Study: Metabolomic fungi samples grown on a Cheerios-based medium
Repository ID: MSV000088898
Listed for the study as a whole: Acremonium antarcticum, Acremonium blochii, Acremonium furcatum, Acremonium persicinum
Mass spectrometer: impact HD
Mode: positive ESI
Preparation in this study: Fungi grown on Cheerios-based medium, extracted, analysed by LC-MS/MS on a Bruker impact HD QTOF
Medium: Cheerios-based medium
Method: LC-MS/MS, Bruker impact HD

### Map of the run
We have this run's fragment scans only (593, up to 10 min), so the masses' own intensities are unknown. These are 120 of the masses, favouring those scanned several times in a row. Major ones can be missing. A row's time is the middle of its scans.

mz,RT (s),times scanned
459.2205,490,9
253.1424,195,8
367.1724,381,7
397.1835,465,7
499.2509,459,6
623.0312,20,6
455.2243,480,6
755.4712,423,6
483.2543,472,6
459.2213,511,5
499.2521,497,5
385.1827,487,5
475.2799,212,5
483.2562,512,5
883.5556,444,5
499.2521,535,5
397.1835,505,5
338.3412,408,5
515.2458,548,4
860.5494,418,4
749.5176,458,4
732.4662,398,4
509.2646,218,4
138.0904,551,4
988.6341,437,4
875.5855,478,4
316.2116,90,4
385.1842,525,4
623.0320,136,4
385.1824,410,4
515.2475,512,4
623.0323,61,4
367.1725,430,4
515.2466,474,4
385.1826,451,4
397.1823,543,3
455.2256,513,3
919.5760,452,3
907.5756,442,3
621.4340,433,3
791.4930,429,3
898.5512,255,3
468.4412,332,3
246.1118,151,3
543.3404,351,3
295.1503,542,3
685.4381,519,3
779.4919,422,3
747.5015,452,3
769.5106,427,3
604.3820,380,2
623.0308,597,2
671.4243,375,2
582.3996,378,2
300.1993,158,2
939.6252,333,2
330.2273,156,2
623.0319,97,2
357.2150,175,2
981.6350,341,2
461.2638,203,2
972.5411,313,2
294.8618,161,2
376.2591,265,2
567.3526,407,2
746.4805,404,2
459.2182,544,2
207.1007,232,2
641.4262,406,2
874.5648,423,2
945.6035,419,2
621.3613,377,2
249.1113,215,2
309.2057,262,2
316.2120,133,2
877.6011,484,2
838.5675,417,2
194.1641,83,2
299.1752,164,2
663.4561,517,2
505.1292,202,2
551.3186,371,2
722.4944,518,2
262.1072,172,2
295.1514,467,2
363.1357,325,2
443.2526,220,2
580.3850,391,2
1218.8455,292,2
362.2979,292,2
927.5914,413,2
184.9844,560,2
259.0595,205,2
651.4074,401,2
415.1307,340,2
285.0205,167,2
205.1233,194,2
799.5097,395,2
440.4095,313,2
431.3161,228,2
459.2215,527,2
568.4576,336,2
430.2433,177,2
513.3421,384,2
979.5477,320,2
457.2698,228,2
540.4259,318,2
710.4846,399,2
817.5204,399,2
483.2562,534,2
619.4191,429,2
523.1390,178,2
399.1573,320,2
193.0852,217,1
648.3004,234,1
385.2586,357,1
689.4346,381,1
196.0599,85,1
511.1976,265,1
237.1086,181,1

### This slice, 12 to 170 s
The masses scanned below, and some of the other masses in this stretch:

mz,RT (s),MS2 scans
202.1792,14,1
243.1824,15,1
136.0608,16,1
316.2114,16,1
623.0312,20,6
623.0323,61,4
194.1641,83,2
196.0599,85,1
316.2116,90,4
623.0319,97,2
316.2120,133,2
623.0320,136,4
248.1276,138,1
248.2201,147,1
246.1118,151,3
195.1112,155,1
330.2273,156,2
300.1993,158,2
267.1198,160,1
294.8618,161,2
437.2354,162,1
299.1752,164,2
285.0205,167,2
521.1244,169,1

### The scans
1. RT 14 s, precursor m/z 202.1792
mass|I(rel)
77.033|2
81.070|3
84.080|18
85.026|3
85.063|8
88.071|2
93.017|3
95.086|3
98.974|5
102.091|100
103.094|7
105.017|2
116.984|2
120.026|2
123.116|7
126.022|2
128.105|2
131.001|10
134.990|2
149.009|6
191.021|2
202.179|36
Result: [M+H]+ of C11H23NO2; best candidate, uncertain: 4-Hydroxy-1-(2-hydroxyethyl)-2,2,6,6-tetramethylpiperidine, CC1(C)CC(O)CC(C)(C)N1CCO. This scan alone may not settle the call.
Fragment ions:
- m/z 84.080 C5H10N+ (loss of C6H14O2)
- m/z 102.091 C5H12NO+ (loss of C6H12O)
- m/z 123.116 C9H15+
- m/z 202.179 C11H24NO2+ precursor
Candidates for C11H23NO2 [M+H]+, with the chance of each:
- 51% 4-Hydroxy-1-(2-hydroxyethyl)-2,2,6,6-tetramethylpiperidine, CC1(C)CC(O)CC(C)(C)N1CCO
- 4% 2,2-diethyl-1-hydroxy-6,6-dimethylpiperidin-4-ol, CCC1(CC)CC(O)CC(C)(C)N1O
- 3% 1-(2-hydroxyethyl)-2,2,5,6-tetramethylpiperidin-4-ol, CC1C(O)CC(C)(C)N(CCO)C1C
- 3% 1-(1-hydroxyethyl)-2,2,6,6-tetramethylpiperidin-4-ol, CC(O)N1C(C)(C)CC(O)CC1(C)C
- 3% 1-hydroxy-2,2,6-trimethyl-6-propylpiperidin-4-ol, CCCC1(C)CC(O)CC(C)(C)N1O
- 36% other

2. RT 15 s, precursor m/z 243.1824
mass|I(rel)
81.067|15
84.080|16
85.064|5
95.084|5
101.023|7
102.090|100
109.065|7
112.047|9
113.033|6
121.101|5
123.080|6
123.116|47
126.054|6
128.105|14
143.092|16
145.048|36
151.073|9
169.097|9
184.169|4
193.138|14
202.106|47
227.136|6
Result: By mass alone: 121.101 C9H13+, 84.080 C5H10N+. Often a marker: 84.080 (lysine or pipecolate immonium); isomers are possible. No confident formula. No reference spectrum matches.

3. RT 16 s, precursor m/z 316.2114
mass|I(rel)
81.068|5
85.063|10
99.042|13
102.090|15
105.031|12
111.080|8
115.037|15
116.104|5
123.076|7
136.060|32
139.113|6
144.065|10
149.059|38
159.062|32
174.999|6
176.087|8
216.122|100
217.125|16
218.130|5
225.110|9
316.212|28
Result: C16H30NO5+; most likely C16H29NO5 as [M+H]+. No structure assigned. This scan alone may not settle the call.
Fragment ions:
- m/z 102.090 C5H12NO+
- m/z 111.080 C7H11O+
- m/z 136.060 C4H10NO4+ (loss of C12H20O)
- m/z 144.065 C6H10NO3+ (loss of C10H20O2)
- m/z 149.059 C9H9O2+
- m/z 216.122 C10H18NO4+ (loss of C6H12O)
- m/z 316.212 C16H30NO5+ precursor
Candidates for C16H29NO5 [M+H]+, with the chance of each:
- 15% C=C(CC(=O)OC)OOCCN1C(C)(C)CC(O)CC1(C)C
- 14% COC(=O)CCC(=O)OCCN1C(C)(C)CC(O)CC1(C)C
- 71% other

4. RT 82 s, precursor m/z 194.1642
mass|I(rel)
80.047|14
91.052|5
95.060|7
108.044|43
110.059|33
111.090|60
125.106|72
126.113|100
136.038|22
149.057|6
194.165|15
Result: Ion formula probably C11H20N3+. The call may need more than this one scan. Much of the strong signal is not assigned to this ion.

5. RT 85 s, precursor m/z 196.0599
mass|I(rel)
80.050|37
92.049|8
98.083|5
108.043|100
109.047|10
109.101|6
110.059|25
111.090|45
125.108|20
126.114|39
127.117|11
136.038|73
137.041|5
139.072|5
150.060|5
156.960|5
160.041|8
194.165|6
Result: [M+H]+ of C9H9NO4, probably N-Acetyl Mesalazine, CC(=O)Nc1ccc(O)c(C(=O)O)c1. Likely class: Benzene and substituted derivatives. This scan alone may not settle the call.
Fragment ions:
- m/z 80.050 C5H6N+ (loss of C4H4O4)
- m/z 92.049 C6H6N+ (loss of C3H4O4)
- m/z 108.043 C6H6NO+ (loss of C3H4O3)
- m/z 110.059 C6H8NO+ (loss of C3H2O3)
- m/z 136.038 C7H6NO2+ (loss of C2H4O2)
Candidates for C9H9NO4 [M+H]+, with the chance of each:
- 80% N-Acetyl Mesalazine, CC(=O)Nc1ccc(O)c(C(=O)O)c1
- 20% other

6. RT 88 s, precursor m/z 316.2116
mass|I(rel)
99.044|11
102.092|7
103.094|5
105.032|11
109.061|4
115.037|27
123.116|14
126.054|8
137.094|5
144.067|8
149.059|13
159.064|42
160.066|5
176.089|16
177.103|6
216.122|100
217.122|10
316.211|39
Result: [M+H]+ of C16H29NO5; best candidate, uncertain: COC(=O)CCC(=O)OCCN1C(C)(C)CC(O)CC1(C)C.
Fragment ions:
- m/z 99.044 C5H7O2+
- m/z 102.092 C5H12NO+
- m/z 123.116 C9H15+ (loss of C7H15NO5)
- m/z 126.054 C6H8NO2+ (loss of C10H22O3)
- m/z 149.059 C9H9O2+
- m/z 159.064 C7H11O4+ (loss of C9H19NO)
- m/z 216.122 C10H18NO4+ (loss of C6H12O)
- m/z 217.122 C14H17O2+
- m/z 316.211 C16H30NO5+ precursor
Candidates for C16H29NO5 [M+H]+, with the chance of each:
- 52% COC(=O)CCC(=O)OCCN1C(C)(C)CC(O)CC1(C)C
- 6% C=C(CC(=O)OC)OOCCN1C(C)(C)CC(O)CC1(C)C
- 3% COC(=O)CCC(=O)OCCN1C(C)(C)CCC(O)C1(C)C
- 39% other

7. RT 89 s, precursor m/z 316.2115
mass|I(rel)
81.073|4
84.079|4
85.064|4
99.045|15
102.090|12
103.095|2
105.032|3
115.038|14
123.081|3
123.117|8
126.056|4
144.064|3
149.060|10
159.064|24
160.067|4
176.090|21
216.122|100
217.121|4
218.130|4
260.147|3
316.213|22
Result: [M+H]+ of C16H29NO5; best candidate, uncertain: COC(=O)CCC(=O)OCCN1C(C)(C)CC(O)CC1(C)C.
Fragment ions:
- m/z 99.045 C5H7O2+
- m/z 102.090 C5H12NO+
- m/z 115.038 C5H7O3+
- m/z 123.117 C9H15+ (loss of C7H15NO5)
- m/z 149.060 C9H9O2+
- m/z 159.064 C7H11O4+ (loss of C9H19NO)
- m/z 176.090 C7H14NO4+ (loss of C9H16O)
- m/z 216.122 C10H18NO4+ (loss of C6H12O)
- m/z 217.121 C14H17O2+
- m/z 316.213 C16H30NO5+ precursor
Candidates for C16H29NO5 [M+H]+, with the chance of each:
- 54% COC(=O)CCC(=O)OCCN1C(C)(C)CC(O)CC1(C)C
- 6% C=C(CC(=O)OC)OOCCN1C(C)(C)CC(O)CC1(C)C
- 3% COC(=O)CCC(=O)OCCN1C(C)(C)CCC(O)C1(C)C
- 37% other

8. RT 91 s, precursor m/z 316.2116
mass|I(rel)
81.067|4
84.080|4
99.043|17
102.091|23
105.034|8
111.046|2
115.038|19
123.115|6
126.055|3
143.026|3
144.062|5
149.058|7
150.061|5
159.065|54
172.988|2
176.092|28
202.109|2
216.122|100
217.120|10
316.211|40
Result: [M+H]+ of C16H29NO5; best candidate, uncertain: COC(=O)CCC(=O)OCCN1C(C)(C)CC(O)CC1(C)C.
Fragment ions:
- m/z 84.080 C5H10N+
- m/z 99.043 C5H7O2+
- m/z 102.091 C5H12NO+
- m/z 105.034 C7H5O+
- m/z 115.038 C5H7O3+
- m/z 149.058 C9H9O2+
- m/z 159.065 C7H11O4+ (loss of C9H19NO)
- m/z 176.092 C7H14NO4+ (loss of C9H16O)
- m/z 216.122 C10H18NO4+ (loss of C6H12O)
- m/z 217.120 C14H17O2+
- m/z 316.211 C16H30NO5+ precursor
Candidates for C16H29NO5 [M+H]+, with the chance of each:
- 53% COC(=O)CCC(=O)OCCN1C(C)(C)CC(O)CC1(C)C
- 6% C=C(CC(=O)OC)OOCCN1C(C)(C)CC(O)CC1(C)C
- 3% COC(=O)CCC(=O)OCCN1C(C)(C)CCC(O)C1(C)C
- 38% other

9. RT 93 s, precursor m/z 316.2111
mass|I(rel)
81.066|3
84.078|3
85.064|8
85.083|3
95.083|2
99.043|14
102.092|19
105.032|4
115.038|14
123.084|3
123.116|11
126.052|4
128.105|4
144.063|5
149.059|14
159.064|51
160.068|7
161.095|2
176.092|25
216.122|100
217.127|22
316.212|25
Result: [M+H]+ of C16H29NO5; best candidate, uncertain: COC(=O)CCC(=O)OCCN1C(C)(C)CC(O)CC1(C)C.
Fragment ions:
- m/z 85.064 C5H9O+
- m/z 99.043 C5H7O2+
- m/z 102.092 C5H12NO+
- m/z 105.032 C7H5O+
- m/z 115.038 C5H7O3+
- m/z 123.116 C9H15+ (loss of C7H15NO5)
- m/z 149.059 C9H9O2+
- m/z 159.064 C7H11O4+ (loss of C9H19NO)
- m/z 176.092 C7H14NO4+ (loss of C9H16O)
- m/z 216.122 C10H18NO4+ (loss of C6H12O)
- m/z 316.212 C16H30NO5+ precursor
Candidates for C16H29NO5 [M+H]+, with the chance of each:
- 53% COC(=O)CCC(=O)OCCN1C(C)(C)CC(O)CC1(C)C
- 6% C=C(CC(=O)OC)OOCCN1C(C)(C)CC(O)CC1(C)C
- 3% COC(=O)CCC(=O)OCCN1C(C)(C)CCC(O)C1(C)C
- 38% other

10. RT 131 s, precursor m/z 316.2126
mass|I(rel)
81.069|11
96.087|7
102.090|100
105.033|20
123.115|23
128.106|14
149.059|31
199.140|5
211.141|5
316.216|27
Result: C16H30NO5+; most likely C16H29NO5 as [M+H]+. No structure assigned. Likely class: Fatty Acyls.
Fragment ions:
- m/z 81.069 C6H9+
- m/z 102.090 C5H12NO+
- m/z 105.033 C7H5O+
- m/z 123.115 C9H15+ (loss of C7H15NO5)
- m/z 128.106 C7H14NO+ (loss of C9H16O4)
- m/z 149.059 C9H9O2+
Candidates for C16H29NO5 [M+H]+, with the chance of each:
- 21% COC(=O)CCC(=O)OCCN1C(C)(C)CC(O)CC1(C)C
- 6% COC(=O)CCC(=O)OC1CC(C)(C)N(CCO)C(C)(C)C1 (in silico)
- 73% other

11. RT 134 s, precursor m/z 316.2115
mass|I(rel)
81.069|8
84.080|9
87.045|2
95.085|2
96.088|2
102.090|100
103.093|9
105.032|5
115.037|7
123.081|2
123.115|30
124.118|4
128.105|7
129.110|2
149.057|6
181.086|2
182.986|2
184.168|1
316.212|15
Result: Ion formula probably C16H30NO5+. This scan alone may not settle the call.
Fragment ions:
- m/z 81.069 C6H9+
- m/z 316.212 C16H30NO5+ precursor

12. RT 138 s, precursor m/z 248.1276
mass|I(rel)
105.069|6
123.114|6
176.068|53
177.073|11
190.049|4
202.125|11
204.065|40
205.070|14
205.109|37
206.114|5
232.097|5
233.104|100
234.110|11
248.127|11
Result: Ion formula probably C14H18NO3+.
Fragment ions:
- m/z 105.069 C8H9+ (loss of C6H9NO3)
- m/z 190.049 C10H8NO3+ (loss of C4H10)
- m/z 204.065 C11H10NO3+ (loss of C3H8)
- m/z 232.097 C13H14NO3+ (loss of CH4)
- m/z 248.127 C14H18NO3+ precursor

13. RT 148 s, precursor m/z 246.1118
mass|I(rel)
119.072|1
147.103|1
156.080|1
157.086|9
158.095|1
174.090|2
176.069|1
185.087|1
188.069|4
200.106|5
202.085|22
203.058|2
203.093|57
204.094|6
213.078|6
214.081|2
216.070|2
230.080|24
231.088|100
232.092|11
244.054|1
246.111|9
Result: Composition C14H16NO3+; not identified further.
Fragment ions:
- m/z 157.086 C8H13O3+ (loss of C6H3N)
- m/z 188.069 C11H10NO2+ (loss of C3H6O)
- m/z 200.106 C13H14NO+ (loss of CH2O2)
- m/z 202.085 C12H12NO2+ (loss of C2H4O)
- m/z 230.080 C13H12NO3+ (loss of CH4)
- m/z 246.111 C14H16NO3+ precursor

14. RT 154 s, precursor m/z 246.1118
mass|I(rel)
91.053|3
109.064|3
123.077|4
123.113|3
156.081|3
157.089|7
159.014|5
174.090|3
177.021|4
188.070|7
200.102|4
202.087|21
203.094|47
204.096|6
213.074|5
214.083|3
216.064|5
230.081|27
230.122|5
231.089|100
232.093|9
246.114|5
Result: Composition C14H16NO3+; not identified further.
Fragment ions:
- m/z 188.070 C11H10NO2+ (loss of C3H6O)
- m/z 202.087 C12H12NO2+ (loss of C2H4O)
- m/z 216.064 C12H10NO3+ (loss of C2H6)
- m/z 230.081 C13H12NO3+ (loss of CH4)
- m/z 246.114 C14H16NO3+ precursor

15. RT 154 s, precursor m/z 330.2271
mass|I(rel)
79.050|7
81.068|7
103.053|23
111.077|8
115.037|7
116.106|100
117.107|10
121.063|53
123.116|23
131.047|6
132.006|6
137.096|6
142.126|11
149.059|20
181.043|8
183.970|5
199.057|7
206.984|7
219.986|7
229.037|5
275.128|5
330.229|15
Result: C17H32NO5+; most likely C17H31NO5 as [M+H]+. No structure assigned. This scan alone may not settle the call.
Fragment ions:
- m/z 103.053 C8H7+
- m/z 115.037 C5H7O3+
- m/z 116.106 C6H14NO+
- m/z 123.116 C9H15+
- m/z 137.096 C9H13O+ (loss of C8H19NO4)
- m/z 149.059 C9H9O2+
- m/z 330.229 C17H32NO5+ precursor
Candidates for C17H31NO5 [M+H]+, with the chance of each:
- 16% CCOC(=O)CCC(=O)OC1CC(C)(C)N(CCO)C(C)(C)C1 (in silico)
- 3% CCOC(=O)CCC(=O)OC(C)N1C(C)(C)CC(O)CC1(C)C
- 81% other

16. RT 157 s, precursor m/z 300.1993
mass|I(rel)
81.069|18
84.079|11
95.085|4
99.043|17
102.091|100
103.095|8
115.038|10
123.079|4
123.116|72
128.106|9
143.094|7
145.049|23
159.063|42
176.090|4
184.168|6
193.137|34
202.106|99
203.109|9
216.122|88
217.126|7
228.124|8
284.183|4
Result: Reads as magnesium adduct ion (MgC12H31NO4Na+).

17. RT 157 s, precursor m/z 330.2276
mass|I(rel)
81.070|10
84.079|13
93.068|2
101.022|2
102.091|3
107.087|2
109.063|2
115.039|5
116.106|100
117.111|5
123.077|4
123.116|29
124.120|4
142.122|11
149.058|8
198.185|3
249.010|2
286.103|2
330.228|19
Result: C17H32NO5+; most likely C17H31NO5 as [M+H]+. No structure assigned. Likely class: Fatty Acyls.
Fragment ions:
- m/z 81.070 C6H9+
- m/z 84.079 C5H10N+
- m/z 115.039 C5H7O3+
- m/z 116.106 C6H14NO+
- m/z 123.116 C9H15+
- m/z 142.122 C8H16NO+ (loss of C9H16O4)
- m/z 149.058 C9H9O2+
- m/z 330.228 C17H32NO5+ precursor
Candidates for C17H31NO5 [M+H]+, with the chance of each:
- 9% COCCN1C(C)(C)CC(OC(=O)CCCC(=O)O)CC1(C)C (in silico)
- 6% COCCN1C(C)(C)CC(OC(=O)CCC(=O)OC)CC1(C)C (in silico)
- 85% other

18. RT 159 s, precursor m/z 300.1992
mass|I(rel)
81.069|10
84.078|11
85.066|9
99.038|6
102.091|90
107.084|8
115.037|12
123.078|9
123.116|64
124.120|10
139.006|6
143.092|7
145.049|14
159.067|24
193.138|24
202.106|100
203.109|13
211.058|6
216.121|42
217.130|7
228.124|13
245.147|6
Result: Reads as magnesium adduct ion (MgC12H31NO4Na+).

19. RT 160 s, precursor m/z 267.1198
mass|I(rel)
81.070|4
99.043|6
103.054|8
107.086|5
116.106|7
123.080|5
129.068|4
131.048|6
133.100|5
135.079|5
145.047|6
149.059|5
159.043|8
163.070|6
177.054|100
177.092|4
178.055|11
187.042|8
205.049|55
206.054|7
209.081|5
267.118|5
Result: Ion formula probably C12H20NaO5+. Another ion of the same compound would help confirm this.

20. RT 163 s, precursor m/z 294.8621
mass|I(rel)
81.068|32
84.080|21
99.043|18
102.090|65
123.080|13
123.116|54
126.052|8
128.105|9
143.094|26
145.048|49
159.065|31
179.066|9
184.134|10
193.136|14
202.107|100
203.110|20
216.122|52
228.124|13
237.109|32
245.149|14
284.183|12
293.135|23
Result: By mass alone: 84.080 C5H10N+. Often a marker: 84.080 (lysine or pipecolate immonium); isomers are possible. No confident formula. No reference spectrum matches.

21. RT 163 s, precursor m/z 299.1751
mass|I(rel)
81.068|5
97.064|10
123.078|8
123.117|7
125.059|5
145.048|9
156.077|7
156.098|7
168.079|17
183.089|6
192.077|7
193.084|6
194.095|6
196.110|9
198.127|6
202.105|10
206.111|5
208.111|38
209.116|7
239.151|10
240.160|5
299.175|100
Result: Composition C18H23N2O2+; not identified further.

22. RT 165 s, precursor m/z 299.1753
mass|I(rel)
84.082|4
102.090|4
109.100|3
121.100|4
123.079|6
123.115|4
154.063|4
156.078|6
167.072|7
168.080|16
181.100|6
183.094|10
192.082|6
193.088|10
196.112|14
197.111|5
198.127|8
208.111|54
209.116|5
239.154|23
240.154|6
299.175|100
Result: [M+H]+ of C18H22N2O2. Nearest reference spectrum Roquefortine A, CC(=O)OC1C(C)CN(C)C2Cc3c[nH]c4cccc(c34)C12; the fit is partial, so an isomer is as likely.
Fragment ions:
- m/z 84.082 C5H10N+
- m/z 168.080 C12H10N+ (loss of C6H13NO2)
- m/z 196.112 C14H14N+ (loss of C4H9NO2)
- m/z 198.127 C14H16N+ (loss of C4H7NO2)
- m/z 208.111 C15H14N+ (loss of C3H9NO2)
- m/z 239.154 C16H19N2+ (loss of C2H4O2)
- m/z 299.175 C18H23N2O2+ precursor

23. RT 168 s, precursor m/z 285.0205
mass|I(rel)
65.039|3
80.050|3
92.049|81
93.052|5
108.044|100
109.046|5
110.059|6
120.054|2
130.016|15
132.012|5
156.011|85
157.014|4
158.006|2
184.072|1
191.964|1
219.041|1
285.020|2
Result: [M+H]+ of Sulfachloropyridazine (C10H9ClN4O2S); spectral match. Nc1ccc(S(=O)(=O)Nc2ccc(Cl)nn2)cc1.
Fragment ions:
- m/z 65.039 C5H5+
- m/z 80.050 C5H6N+
- m/z 92.049 C6H6N+ (*c1ccc(N)cc1)
- m/z 108.044 C6H6NO+ (loss of C4H4ClN3OS)
- m/z 110.059 C6H8NO+ (loss of C4H2ClN3OS)
- m/z 120.054 C6H6N3+ (loss of C4H4ClNO2S)
- m/z 130.016 C4H5ClN3+ (*Nc1ccc(Cl)nn1)
- m/z 156.011 C6H6NO2S+ (*S(=O)(=O)c1ccc(N)cc1)
- m/z 285.020 C10H10ClN4O2S+ precursor

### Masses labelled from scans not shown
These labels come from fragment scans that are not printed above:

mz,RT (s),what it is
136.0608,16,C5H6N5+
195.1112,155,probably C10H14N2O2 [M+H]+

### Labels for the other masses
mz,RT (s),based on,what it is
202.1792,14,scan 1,"tentatively 4-Hydroxy-1-(2-hydroxyethyl)-2,2,6,6-tetramethylpiperidine, C11H23NO2 [M+H]+, usually a lab contaminant"
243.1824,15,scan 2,not assigned
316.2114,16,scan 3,probably C16H29NO5 [M+H]+
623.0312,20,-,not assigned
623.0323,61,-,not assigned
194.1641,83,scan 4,tentatively C11H20N3+ (the spectrum may be mixed)
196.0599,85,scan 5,"likely N-Acetyl Mesalazine, C9H9NO4 [M+H]+"
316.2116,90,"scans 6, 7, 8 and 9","tentatively COC(=O)CCC(=O)OCCN1C(C)(C)CC(O)CC1(C)C, C16H29NO5 [M+H]+, usually a lab contaminant"
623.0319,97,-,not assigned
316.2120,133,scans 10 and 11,probably C16H29NO5 [M+H]+
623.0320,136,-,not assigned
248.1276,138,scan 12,tentatively C14H18NO3+
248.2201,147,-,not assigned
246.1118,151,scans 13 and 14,C14H16NO3+
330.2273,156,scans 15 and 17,probably C17H31NO5 [M+H]+
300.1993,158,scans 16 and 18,probably a magnesium adduct ion
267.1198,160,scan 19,tentatively C12H20NaO5+
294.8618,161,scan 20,not assigned
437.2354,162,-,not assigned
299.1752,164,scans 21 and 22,"tentatively Roquefortine A or an isomer, C18H22N2O2 [M+H]+"
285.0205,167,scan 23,"putatively Sulfachloropyridazine, C10H9ClN4O2S [M+H]+, often an added standard"
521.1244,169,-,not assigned